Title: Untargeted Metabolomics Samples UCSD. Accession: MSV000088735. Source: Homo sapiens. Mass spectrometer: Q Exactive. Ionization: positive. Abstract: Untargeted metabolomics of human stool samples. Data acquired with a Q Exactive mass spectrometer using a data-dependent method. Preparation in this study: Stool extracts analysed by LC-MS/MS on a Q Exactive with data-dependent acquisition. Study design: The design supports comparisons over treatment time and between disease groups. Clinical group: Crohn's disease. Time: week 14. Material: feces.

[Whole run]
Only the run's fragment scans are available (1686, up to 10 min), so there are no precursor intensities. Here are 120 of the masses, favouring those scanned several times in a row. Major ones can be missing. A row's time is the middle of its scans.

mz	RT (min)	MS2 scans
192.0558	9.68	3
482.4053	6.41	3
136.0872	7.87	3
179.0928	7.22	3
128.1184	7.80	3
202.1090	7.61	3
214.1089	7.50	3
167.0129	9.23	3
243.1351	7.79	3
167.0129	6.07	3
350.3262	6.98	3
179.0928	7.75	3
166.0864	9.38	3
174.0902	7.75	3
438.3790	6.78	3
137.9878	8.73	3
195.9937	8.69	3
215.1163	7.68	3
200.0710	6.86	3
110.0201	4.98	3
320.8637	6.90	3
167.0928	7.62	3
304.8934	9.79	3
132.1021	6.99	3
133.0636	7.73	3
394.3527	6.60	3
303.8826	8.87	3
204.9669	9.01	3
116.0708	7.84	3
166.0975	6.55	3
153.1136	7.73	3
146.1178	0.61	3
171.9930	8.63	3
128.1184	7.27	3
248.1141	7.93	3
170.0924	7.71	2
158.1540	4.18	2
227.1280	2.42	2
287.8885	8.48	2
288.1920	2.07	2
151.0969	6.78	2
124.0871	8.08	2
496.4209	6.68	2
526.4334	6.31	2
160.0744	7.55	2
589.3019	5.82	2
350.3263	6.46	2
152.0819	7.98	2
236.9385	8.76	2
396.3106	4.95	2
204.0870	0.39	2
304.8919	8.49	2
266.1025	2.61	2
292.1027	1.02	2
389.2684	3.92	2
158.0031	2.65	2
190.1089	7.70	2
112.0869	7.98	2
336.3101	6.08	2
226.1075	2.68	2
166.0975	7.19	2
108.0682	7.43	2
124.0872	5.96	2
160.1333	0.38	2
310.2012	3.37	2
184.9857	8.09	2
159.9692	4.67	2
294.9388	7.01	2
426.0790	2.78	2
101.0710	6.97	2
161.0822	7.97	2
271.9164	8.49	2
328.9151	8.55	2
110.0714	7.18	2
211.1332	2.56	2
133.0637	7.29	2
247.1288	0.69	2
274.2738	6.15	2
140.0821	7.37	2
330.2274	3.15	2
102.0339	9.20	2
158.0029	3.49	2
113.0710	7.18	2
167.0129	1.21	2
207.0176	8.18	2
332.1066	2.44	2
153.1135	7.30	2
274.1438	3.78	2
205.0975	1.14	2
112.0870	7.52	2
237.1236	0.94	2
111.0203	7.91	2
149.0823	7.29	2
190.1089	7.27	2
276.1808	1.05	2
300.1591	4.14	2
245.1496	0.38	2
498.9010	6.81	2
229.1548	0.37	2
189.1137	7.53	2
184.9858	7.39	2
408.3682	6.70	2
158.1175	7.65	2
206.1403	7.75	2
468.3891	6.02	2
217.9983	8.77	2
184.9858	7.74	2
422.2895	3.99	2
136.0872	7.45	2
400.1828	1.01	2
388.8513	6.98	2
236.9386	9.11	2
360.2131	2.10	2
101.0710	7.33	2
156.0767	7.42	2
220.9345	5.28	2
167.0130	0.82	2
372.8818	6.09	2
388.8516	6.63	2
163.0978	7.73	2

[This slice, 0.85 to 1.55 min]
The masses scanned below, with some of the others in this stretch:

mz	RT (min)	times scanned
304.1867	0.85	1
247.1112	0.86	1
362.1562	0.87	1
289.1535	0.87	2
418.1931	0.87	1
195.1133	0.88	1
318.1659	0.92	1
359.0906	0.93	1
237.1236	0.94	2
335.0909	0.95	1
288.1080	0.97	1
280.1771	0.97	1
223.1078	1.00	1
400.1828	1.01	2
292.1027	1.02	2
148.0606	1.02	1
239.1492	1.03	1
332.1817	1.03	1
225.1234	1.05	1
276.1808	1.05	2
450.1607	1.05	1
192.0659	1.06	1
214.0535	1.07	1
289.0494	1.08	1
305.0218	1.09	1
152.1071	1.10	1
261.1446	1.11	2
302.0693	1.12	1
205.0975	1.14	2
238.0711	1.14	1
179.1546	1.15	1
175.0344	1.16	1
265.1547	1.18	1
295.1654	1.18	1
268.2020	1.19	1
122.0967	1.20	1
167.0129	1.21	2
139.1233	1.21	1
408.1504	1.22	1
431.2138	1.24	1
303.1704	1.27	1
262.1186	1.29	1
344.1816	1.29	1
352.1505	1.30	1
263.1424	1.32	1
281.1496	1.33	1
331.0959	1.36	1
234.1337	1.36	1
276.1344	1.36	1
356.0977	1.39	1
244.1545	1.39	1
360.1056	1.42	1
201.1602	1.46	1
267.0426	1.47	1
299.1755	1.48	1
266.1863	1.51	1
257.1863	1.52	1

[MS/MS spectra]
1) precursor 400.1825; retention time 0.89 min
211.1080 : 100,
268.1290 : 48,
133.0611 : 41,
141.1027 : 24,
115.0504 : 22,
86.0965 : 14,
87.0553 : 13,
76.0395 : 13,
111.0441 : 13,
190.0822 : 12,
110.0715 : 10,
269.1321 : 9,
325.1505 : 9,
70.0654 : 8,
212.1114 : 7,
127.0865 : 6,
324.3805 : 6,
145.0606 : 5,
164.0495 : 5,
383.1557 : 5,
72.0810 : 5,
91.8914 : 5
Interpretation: Candidate ion formulas, none certain: C16H26N5O7+ 0.71. Top candidate: [M+H]+ of C16H25N5O7. Under C16H26N5O7+: fragments: 383.1557 C16H23N4O7+, 325.1505 C14H21N4O5+, 268.1290 C12H18N3O4+, 211.1080 C10H15N2O3+, 190.0822 C6H12N3O4+, 145.0606 C5H9N2O3+, 141.1027 C7H13N2O+, 133.0611 C4H9N2O3+, 127.0865 C6H11N2O+, 115.0504 C4H7N2O2+, 111.0441 C6H7O2+, 110.0715 C5H8N3+, 87.0553 C3H7N2O+, 86.0965 C5H12N+, 76.0395 C2H6NO2+, 72.0810 C4H10N+, 70.0654 C4H8N+. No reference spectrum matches.

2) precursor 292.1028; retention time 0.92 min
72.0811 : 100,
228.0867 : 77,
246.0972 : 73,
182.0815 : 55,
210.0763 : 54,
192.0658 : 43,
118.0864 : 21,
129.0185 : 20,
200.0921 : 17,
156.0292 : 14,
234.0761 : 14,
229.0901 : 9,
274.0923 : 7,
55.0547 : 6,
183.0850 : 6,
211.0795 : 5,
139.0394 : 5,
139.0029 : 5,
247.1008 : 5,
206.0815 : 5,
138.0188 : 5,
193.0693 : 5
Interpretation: Composition C11H18NO8+; not identified further. (p = 1.00). Class: Carboxylic acids and derivatives.
Peak formulas, by exact mass:
274.0923 C11H16NO7+ loss of H2O
246.0972 C10H16NO6+ loss of CH2O2
228.0867 C10H14NO5+ loss of CH2O2 + H2O
210.0763 C10H12NO4+
200.0921 C9H14NO4+ loss of C2H4O4
192.0658 C10H10NO3+
182.0815 C9H12NO3+
156.0292 C6H6NO4+
139.0394 C7H7O3+
138.0188 C6H4NO3+
129.0185 C5H5O4+
118.0864 C5H12NO2+
72.0811 C4H10N+
55.0547 C4H7+

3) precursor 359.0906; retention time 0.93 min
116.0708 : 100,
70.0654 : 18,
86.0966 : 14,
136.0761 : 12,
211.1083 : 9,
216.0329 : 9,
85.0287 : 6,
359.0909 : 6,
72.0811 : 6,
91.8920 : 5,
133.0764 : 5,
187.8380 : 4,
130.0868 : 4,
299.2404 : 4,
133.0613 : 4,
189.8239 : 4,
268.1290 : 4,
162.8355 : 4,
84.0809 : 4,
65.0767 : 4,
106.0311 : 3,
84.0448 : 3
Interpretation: Likely formula C14H18N2O7S ([M+H]+, ion C14H19N2O7S+). (p = 0.96). Class: Carboxylic acids and derivatives.
Peak formulas, by exact mass:
359.0909 C14H19N2O7S+ precursor
216.0329 C8H10NO4S+
211.1083 C10H15N2O3+
136.0761 C8H10NO+
133.0764 C8H9N2+
133.0613 C4H9N2O3+
130.0868 C6H12NO2+
116.0708 C5H10NO2+
86.0966 C5H12N+
85.0287 C4H5O2+
72.0811 C4H10N+
70.0654 C4H8N+
Possible structures for C14H18N2O7S [M+H]+ (probability):
NC(Cc1ccc(OS(=O)(=O)O)cc1)C(=O)N1CCCC1C(=O)O (in silico): 0.21
other: 0.79

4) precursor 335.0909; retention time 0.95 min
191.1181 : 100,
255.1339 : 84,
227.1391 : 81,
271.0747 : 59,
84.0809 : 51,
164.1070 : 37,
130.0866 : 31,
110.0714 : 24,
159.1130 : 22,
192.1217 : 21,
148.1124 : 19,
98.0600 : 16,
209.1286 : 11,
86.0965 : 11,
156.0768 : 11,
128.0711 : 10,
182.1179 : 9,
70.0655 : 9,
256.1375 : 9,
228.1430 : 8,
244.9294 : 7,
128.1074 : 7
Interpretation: Likely formula C12H18N2O7S ([M+H]+, ion C12H19N2O7S+). (p = 0.74).
Peak formulas, by exact mass:
271.0747 C11H15N2O4S+ loss of CH2O2 + H2O
255.1339 C12H19N2O4+ loss of SO3
227.1391 C11H19N2O3+
209.1286 C11H17N2O2+
191.1181 C11H15N2O+
182.1179 C10H16NO2+
164.1070 C10H14NO+
159.1130 C7H15N2O2+
148.1124 C10H14N+
130.0866 C6H12NO2+
128.1074 C7H14NO+
128.0711 C6H10NO2+
98.0600 C5H8NO+
86.0965 C5H12N+
84.0809 C5H10N+
70.0655 C4H8N+

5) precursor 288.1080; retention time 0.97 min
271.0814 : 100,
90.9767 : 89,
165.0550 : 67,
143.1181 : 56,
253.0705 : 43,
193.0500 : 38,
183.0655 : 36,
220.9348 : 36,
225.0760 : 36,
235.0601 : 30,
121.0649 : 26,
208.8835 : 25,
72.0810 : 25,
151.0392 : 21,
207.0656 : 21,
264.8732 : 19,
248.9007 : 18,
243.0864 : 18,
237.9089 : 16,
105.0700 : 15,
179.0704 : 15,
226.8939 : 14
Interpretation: Composition C12H18NO7+; not identified further. (p = 1.00).
Peak formulas, by exact mass:
271.0814 C12H15O7+ loss of NH3
253.0705 C12H13O6+ loss of H2O + NH3
243.0864 C11H15O6+ loss of CH3NO
235.0601 C12H11O5+ loss of 2 H2O + NH3
225.0760 C11H13O5+ loss of CH5NO2
207.0656 C11H11O4+
193.0500 C10H9O4+
183.0655 C9H11O4+
179.0704 C10H11O3+
165.0550 C9H9O3+
151.0392 C8H7O3+
121.0649 C8H9O+
105.0700 C8H9+

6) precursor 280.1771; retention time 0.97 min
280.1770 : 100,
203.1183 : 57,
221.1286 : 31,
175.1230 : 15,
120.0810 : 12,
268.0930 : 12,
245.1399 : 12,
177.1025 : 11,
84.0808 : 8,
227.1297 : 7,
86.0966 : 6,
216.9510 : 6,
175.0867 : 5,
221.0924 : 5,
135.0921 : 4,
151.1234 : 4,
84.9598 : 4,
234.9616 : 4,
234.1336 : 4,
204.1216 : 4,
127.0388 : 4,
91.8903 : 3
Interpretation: Precursor loses H2O + NH3 to 245.1399. By mass alone: 151.1234 C9H15N2+, 135.0921 C8H11N2+, 120.0810 C8H10N+, 86.0966 C5H12N+, 84.0808 C5H10N+. Possible markers: 120.0810 (phenylalanine immonium). Candidate ion formulas, none certain: C13H22N5O2+ 0.23. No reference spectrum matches.

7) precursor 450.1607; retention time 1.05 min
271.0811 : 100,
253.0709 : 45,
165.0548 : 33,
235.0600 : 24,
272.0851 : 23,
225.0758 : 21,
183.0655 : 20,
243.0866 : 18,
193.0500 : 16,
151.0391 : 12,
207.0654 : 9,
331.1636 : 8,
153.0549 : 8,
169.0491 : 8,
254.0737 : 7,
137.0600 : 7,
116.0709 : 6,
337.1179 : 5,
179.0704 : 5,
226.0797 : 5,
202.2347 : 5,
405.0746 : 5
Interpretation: Likely formula C18H24O12 ([M+NH4]+, ion C18H28NO12+). (p = 0.97).
Peak formulas, by exact mass:
271.0811 C12H15O7+
253.0709 C12H13O6+
243.0866 C11H15O6+
235.0600 C12H11O5+
225.0758 C11H13O5+
207.0654 C11H11O4+
193.0500 C10H9O4+
183.0655 C9H11O4+
179.0704 C10H11O3+
169.0491 C8H9O4+
165.0548 C9H9O3+
153.0549 C8H9O3+
151.0391 C8H7O3+
137.0600 C8H9O2+

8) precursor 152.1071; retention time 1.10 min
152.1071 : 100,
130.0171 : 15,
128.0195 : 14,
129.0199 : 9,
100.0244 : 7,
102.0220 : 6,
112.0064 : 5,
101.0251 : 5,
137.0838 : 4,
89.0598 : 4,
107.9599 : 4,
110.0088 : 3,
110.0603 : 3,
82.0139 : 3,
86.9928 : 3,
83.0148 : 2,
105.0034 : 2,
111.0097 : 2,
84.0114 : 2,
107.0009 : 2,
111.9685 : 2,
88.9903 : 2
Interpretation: Ion formula probably C9H14NO+.

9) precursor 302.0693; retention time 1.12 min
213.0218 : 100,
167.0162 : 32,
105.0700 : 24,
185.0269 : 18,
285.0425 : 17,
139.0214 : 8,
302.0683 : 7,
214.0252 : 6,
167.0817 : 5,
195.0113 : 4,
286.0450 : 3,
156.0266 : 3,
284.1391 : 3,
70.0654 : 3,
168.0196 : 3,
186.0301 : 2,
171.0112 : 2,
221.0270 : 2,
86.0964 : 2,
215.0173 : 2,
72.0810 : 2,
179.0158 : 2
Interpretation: Composition C12H16NO6S+; not identified further. (p = 0.98). Class: Carboxylic acids and derivatives.
Peak formulas, by exact mass:
302.0683 C12H16NO6S+ precursor
285.0425 C12H13O6S+ loss of NH3
213.0218 C9H9O4S+ loss of C3H7NO2
195.0113 C9H7O3S+
185.0269 C8H9O3S+
167.0162 C8H7O2S+
139.0214 C7H7OS+
105.0700 C8H9+

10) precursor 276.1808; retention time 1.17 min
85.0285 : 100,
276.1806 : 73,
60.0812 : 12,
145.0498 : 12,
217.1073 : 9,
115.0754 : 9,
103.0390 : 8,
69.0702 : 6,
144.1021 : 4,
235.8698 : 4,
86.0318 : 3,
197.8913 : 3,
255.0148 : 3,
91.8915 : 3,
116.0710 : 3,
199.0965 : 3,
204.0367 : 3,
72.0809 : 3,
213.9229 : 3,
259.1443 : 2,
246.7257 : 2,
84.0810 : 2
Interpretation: acylcarnitine; CAR 6:0;O; C13H25NO5; [M+H]+.
Peak formulas, by exact mass:
276.1806 C13H26NO5+ precursor
217.1073 C10H17O5+ loss of C3H9N
145.0498 C6H9O4+
115.0754 C6H11O2+
103.0390 C4H7O3+
85.0285 C4H5O2+
69.0702 C5H9+
60.0812 C3H10N+

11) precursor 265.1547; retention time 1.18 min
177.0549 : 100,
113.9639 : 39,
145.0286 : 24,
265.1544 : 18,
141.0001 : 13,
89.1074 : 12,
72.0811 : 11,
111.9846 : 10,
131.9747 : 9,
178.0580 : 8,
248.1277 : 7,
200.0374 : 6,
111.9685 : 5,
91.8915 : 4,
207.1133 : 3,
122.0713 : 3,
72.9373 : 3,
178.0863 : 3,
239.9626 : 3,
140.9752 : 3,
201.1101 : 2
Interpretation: Likely Feruloylputrescine, COc1cc(C=CC(=O)NCCCCN)ccc1O (C14H20N2O3, [M+H]+). (p = 0.71).
Peak formulas, by exact mass:
265.1544 C14H21N2O3+ precursor
248.1277 C14H18NO3+ loss of NH3
177.0549 C10H9O3+ feruloyl acylium
145.0286 C9H5O2+
89.1074 C4H13N2+ (*NCCCCN)
72.0811 C4H10N+ (*CCCCN)
Possible structures for C14H20N2O3 [M+H]+ (probability):
Feruloylputrescine, COc1cc(C=CC(=O)NCCCCN)ccc1O: 0.71
COc1ccc(C=CC(=O)NCCCCN)cc1O: 0.14
other: 0.15

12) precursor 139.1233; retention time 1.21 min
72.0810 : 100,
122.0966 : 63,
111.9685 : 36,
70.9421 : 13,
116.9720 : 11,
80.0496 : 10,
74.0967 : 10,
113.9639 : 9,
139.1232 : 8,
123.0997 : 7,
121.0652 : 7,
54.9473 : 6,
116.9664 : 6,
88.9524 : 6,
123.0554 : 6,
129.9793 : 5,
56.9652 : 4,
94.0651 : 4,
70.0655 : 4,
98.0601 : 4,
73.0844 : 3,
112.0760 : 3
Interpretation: Likely formula C8H14N2 ([M+H]+, ion C8H15N2+). (p = 0.91).
Peak formulas, by exact mass:
139.1232 C8H15N2+ precursor
122.0966 C8H12N+ loss of NH3
80.0496 C5H6N+ loss of C3H9N
74.0967 C4H12N+ loss of C4H3N
72.0810 C4H10N+ loss of C4H5N
Possible structures for C8H14N2 [M+H]+ (probability):
4-pyrrol-1-ylbutan-1-amine, NCCCCn1cccc1: 0.41
other: 0.59

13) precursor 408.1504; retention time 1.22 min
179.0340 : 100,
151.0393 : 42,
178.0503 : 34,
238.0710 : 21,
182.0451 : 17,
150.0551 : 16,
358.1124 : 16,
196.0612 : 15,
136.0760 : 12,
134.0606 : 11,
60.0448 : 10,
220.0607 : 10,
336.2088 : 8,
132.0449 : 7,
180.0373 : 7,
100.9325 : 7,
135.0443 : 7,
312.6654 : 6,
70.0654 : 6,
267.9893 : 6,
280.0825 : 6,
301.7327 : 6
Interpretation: Composition C16H26NO11+; not identified further. (p = 0.99). Class: Organooxygen compounds.
Peak formulas, by exact mass:
358.1124 C15H20NO9+
280.0825 C13H14NO6+
220.0607 C11H10NO4+
196.0612 C9H10NO4+
182.0451 C8H8NO4+
179.0340 C9H7O4+
178.0503 C9H8NO3+
151.0393 C8H7O3+
150.0551 C8H8NO2+
136.0760 C8H10NO+
135.0443 C8H7O2+
134.0606 C8H8NO+
132.0449 C8H6NO+
70.0654 C4H8N+
60.0448 C2H6NO+

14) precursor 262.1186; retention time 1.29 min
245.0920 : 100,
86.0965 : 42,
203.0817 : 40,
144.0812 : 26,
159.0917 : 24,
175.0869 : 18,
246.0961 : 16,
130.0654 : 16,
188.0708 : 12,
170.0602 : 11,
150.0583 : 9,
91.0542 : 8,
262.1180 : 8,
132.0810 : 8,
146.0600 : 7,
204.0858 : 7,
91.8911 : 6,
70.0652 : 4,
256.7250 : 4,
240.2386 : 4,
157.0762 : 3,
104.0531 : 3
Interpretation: Likely formula C13H15N3O3 ([M+H]+, ion C13H16N3O3+). (p = 0.92).
Peak formulas, by exact mass:
262.1180 C13H16N3O3+ precursor
245.0920 C13H13N2O3+ loss of NH3
203.0817 C11H11N2O2+ loss of C2H5NO
188.0708 C11H10NO2+ loss of C2H6N2O
175.0869 C10H11N2O+ loss of C3H5NO2
170.0602 C11H8NO+ loss of C2H8N2O2
159.0917 C10H11N2+
146.0600 C9H8NO+
144.0812 C10H10N+
132.0810 C9H10N+
130.0654 C9H8N+
91.0542 C7H7+
86.0965 C5H12N+
Possible structures for C13H15N3O3 [M+H]+ (probability):
Trp-gly, NC(Cc1c[nH]c2ccccc12)C(=O)NCC(=O)O: 0.21
other: 0.79

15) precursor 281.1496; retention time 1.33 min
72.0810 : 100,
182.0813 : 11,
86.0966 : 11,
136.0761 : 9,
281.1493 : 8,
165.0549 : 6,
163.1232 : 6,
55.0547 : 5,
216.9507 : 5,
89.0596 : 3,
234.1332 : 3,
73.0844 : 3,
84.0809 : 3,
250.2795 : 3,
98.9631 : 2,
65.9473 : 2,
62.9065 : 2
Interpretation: Val-Tyr, C14H20N2O4, [M+H]+, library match (level 2). SMILES CC(C)C(N)C(=O)NC(Cc1ccc(O)cc1)C(=O)O Stereochemistry is not determined. Class: Carboxylic acids and derivatives.
Peak formulas, by exact mass:
281.1493 C14H21N2O4+ precursor
182.0813 C9H12NO3+ (*NC(Cc1ccc(O)cc1)C(=O)O)
165.0549 C9H9O3+ (*C(Cc1ccc(O)cc1)C(=O)O)
136.0761 C8H10NO+ tyrosine immonium
72.0810 C4H10N+ valine immonium
55.0547 C4H7+

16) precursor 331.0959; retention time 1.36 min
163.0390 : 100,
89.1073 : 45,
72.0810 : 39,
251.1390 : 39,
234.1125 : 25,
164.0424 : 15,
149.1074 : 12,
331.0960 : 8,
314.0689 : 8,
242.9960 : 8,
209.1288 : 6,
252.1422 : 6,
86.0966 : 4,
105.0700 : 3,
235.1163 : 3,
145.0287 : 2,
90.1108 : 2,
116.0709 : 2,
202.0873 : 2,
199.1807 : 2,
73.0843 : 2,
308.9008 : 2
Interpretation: Likely formula C13H18N2O6S ([M+H]+, ion C13H19N2O6S+). (p = 0.98). Class: Organic sulfuric acids and derivatives.
Peak formulas, by exact mass:
331.0960 C13H19N2O6S+ precursor
314.0689 C13H16NO6S+ loss of NH3
251.1390 C13H19N2O3+ loss of SO3
242.9960 C9H7O6S+ loss of C4H12N2
234.1125 C13H16NO3+ loss of H3NO3S
209.1288 C11H17N2O2+
163.0390 C9H7O3+
149.1074 C9H13N2+
89.1073 C4H13N2+
86.0966 C5H12N+
72.0810 C4H10N+
Possible structures for C13H18N2O6S [M+H]+ (probability):
NCCCCN=C(O)C=Cc1ccc(O)c(OS(=O)(=O)O)c1: 0.27
other: 0.73

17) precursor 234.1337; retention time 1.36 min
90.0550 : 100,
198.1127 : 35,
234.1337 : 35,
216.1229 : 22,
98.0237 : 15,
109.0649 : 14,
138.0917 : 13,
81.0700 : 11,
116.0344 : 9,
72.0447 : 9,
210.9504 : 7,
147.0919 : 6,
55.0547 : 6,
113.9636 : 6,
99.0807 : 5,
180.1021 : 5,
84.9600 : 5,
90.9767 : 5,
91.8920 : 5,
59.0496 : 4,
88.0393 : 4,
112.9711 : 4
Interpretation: Likely formula C10H19NO5 ([M+H]+, ion C10H20NO5+). (p = 0.97).
Peak formulas, by exact mass:
234.1337 C10H20NO5+ precursor
216.1229 C10H18NO4+ loss of H2O
198.1127 C10H16NO3+ loss of 2 H2O
180.1021 C10H14NO2+ loss of 3 H2O
138.0917 C8H12NO+
116.0344 C4H6NO3+
109.0649 C7H9O+
99.0807 C6H11O+
98.0237 C4H4NO2+
90.0550 C3H8NO2+
88.0393 C3H6NO2+
81.0700 C6H9+
72.0447 C3H6NO+
59.0496 C3H7O+
55.0547 C4H7+
Possible structures for C10H19NO5 [M+H]+ (probability):
CC(O)C(C)(C)C(O)C(=O)NCCC(=O)O: 0.20
CCC(C)(CO)C(O)C(=O)NCCC(=O)O (in silico): 0.10
CC(C)(CCO)C(O)C(=O)NCCC(=O)O: 0.03
other: 0.67

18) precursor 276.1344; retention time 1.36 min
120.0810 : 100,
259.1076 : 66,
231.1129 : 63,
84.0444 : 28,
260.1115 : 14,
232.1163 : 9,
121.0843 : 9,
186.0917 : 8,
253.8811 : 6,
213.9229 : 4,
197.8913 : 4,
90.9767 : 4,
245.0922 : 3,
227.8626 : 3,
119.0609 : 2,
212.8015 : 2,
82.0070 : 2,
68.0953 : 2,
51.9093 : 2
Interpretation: Composition C14H18N3O3+; not identified further. (p = 1.00). Class: Carboxylic acids and derivatives.
Peak formulas, by exact mass:
259.1076 C14H15N2O3+ loss of NH3
231.1129 C13H15N2O2+ loss of CH3NO
186.0917 C12H12NO+ loss of C2H6N2O2
120.0810 C8H10N+
84.0444 C4H6NO+

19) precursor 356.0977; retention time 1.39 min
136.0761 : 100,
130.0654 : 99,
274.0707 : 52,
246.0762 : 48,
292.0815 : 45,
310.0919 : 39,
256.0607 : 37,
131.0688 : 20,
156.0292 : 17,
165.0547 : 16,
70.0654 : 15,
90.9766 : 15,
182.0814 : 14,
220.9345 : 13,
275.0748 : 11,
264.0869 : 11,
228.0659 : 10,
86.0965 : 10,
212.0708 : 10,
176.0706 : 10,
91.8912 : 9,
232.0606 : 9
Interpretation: Composition C15H18NO9+; not identified further. (p = 0.99). Class: Carboxylic acids and derivatives.
Peak formulas, by exact mass:
310.0919 C14H16NO7+ loss of CH2O2
292.0815 C14H14NO6+ loss of CH2O2 + H2O
274.0707 C14H12NO5+
264.0869 C13H14NO5+ loss of C2H4O4
256.0607 C14H10NO4+
246.0762 C13H12NO4+
232.0606 C12H10NO4+
228.0659 C13H10NO3+
212.0708 C13H10NO2+
182.0814 C9H12NO3+
176.0706 C10H10NO2+
165.0547 C9H9O3+
156.0292 C6H6NO4+
136.0761 C8H10NO+
130.0654 C9H8N+
86.0965 C5H12N+
70.0654 C4H8N+

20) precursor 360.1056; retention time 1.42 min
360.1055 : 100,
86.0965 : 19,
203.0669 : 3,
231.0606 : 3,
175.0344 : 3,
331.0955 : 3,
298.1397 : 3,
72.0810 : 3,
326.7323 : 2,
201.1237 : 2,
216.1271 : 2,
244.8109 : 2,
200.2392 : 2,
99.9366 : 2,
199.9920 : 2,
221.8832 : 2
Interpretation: By mass alone: 86.0965 C5H12N+, 72.0810 C4H10N+. Possible markers: 86.0965 (leucine or isoleucine immonium). No confident formula. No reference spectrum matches.

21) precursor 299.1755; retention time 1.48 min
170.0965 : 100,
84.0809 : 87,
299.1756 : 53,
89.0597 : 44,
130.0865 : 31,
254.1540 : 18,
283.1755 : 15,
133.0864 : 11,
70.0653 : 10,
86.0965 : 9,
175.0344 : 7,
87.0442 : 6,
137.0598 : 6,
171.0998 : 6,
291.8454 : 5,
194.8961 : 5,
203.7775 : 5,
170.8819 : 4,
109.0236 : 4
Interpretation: Ion formula probably C18H23N2O2+. (p = 0.83).
Peak formulas, by exact mass:
299.1756 C18H23N2O2+ precursor
254.1540 C17H20NO+ loss of CH3NO
170.0965 C12H12N+
137.0598 C8H9O2+
130.0865 C6H12NO2+
87.0442 C4H7O2+
86.0965 C5H12N+
84.0809 C5H10N+
70.0653 C4H8N+

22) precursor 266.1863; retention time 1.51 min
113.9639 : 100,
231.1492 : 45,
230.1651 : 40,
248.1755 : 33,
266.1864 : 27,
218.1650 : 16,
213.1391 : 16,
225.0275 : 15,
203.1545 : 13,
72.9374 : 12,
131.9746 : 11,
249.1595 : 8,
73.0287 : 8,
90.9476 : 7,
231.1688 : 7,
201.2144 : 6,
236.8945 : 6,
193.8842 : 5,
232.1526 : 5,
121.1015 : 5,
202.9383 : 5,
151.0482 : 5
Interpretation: Ion formula probably C14H24N3O2+. (p = 0.58).
Peak formulas, by exact mass:
266.1864 C14H24N3O2+ precursor
249.1595 C14H21N2O2+ loss of NH3
248.1755 C14H22N3O+ loss of H2O
231.1492 C14H19N2O+ loss of H2O + NH3
230.1651 C14H20N3+ loss of 2 H2O
218.1650 C13H20N3+ loss of CH4O2
213.1391 C14H17N2+ loss of 2 H2O + NH3
203.1545 C13H19N2+ loss of CH5NO2
121.1015 C9H13+
73.0287 C3H5O2+

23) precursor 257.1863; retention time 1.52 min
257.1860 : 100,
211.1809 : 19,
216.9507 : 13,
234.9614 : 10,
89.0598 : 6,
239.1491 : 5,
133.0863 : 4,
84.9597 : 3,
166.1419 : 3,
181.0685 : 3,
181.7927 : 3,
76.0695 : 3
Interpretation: Composition C13H25N2O3+; not identified further. This scan alone may not settle the call.

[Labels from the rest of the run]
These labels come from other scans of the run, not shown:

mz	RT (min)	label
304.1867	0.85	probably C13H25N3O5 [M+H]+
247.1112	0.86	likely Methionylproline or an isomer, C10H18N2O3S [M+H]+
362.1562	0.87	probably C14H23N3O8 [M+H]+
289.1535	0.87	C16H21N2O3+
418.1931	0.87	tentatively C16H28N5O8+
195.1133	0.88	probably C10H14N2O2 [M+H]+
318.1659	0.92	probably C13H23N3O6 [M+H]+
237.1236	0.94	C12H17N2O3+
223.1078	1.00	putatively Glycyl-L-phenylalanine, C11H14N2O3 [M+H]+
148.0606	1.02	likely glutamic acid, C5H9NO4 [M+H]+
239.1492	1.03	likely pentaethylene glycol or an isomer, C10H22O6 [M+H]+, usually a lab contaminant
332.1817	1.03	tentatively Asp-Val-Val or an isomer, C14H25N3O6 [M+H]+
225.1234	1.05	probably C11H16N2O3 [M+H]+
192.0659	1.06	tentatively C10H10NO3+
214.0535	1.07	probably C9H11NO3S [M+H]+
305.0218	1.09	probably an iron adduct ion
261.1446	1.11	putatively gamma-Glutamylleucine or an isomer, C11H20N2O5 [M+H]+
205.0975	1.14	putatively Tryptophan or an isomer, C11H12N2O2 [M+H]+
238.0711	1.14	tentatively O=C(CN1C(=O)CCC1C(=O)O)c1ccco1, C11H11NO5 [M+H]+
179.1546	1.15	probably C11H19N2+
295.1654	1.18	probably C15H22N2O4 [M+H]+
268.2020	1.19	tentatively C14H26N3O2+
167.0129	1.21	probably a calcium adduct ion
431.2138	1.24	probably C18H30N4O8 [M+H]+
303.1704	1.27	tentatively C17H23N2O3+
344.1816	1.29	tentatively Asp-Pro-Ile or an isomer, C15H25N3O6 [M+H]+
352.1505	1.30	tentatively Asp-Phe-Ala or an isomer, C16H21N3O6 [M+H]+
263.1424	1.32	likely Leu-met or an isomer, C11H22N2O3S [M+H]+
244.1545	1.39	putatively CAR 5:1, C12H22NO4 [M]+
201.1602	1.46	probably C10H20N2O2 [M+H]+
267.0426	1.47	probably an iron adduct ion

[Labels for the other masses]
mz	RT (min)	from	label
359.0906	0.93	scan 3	probably C14H18N2O7S [M+H]+
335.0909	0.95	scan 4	probably C12H18N2O7S [M+H]+
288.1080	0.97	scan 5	C12H18NO7+
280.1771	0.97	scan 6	not assigned
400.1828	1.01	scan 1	not assigned
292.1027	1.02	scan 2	C11H18NO8+
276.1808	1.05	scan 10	CAR 6:0;O, C13H25NO5 [M+H]+
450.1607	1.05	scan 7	probably C18H24O12 [M+NH4]+
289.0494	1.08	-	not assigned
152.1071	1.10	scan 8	tentatively C9H14NO+
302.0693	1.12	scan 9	C12H16NO6S+
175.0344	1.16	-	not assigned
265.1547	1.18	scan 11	likely Feruloylputrescine, C14H20N2O3 [M+H]+
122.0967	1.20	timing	probably [M+H-NH3]+ of the molecule that gives 139.1233 (C8H14N2)
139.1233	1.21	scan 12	probably C8H14N2 [M+H]+
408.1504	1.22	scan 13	C16H26NO11+
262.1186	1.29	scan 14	probably C13H15N3O3 [M+H]+
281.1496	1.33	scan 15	putatively Val-Tyr, C14H20N2O4 [M+H]+
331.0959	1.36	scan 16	probably C13H18N2O6S [M+H]+
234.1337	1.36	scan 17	probably C10H19NO5 [M+H]+
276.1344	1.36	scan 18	C14H18N3O3+
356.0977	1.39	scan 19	C15H18NO9+
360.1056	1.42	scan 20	not assigned
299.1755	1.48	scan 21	tentatively C18H23N2O2+
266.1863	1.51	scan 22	tentatively C14H24N3O2+
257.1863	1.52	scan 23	probably C13H25N2O3+

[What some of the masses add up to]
- At 1.21 min, 2 masses probably come from one molecule, C8H14N2: 139.1233 [M+H]+ and 122.0967 [M+H-NH3]+.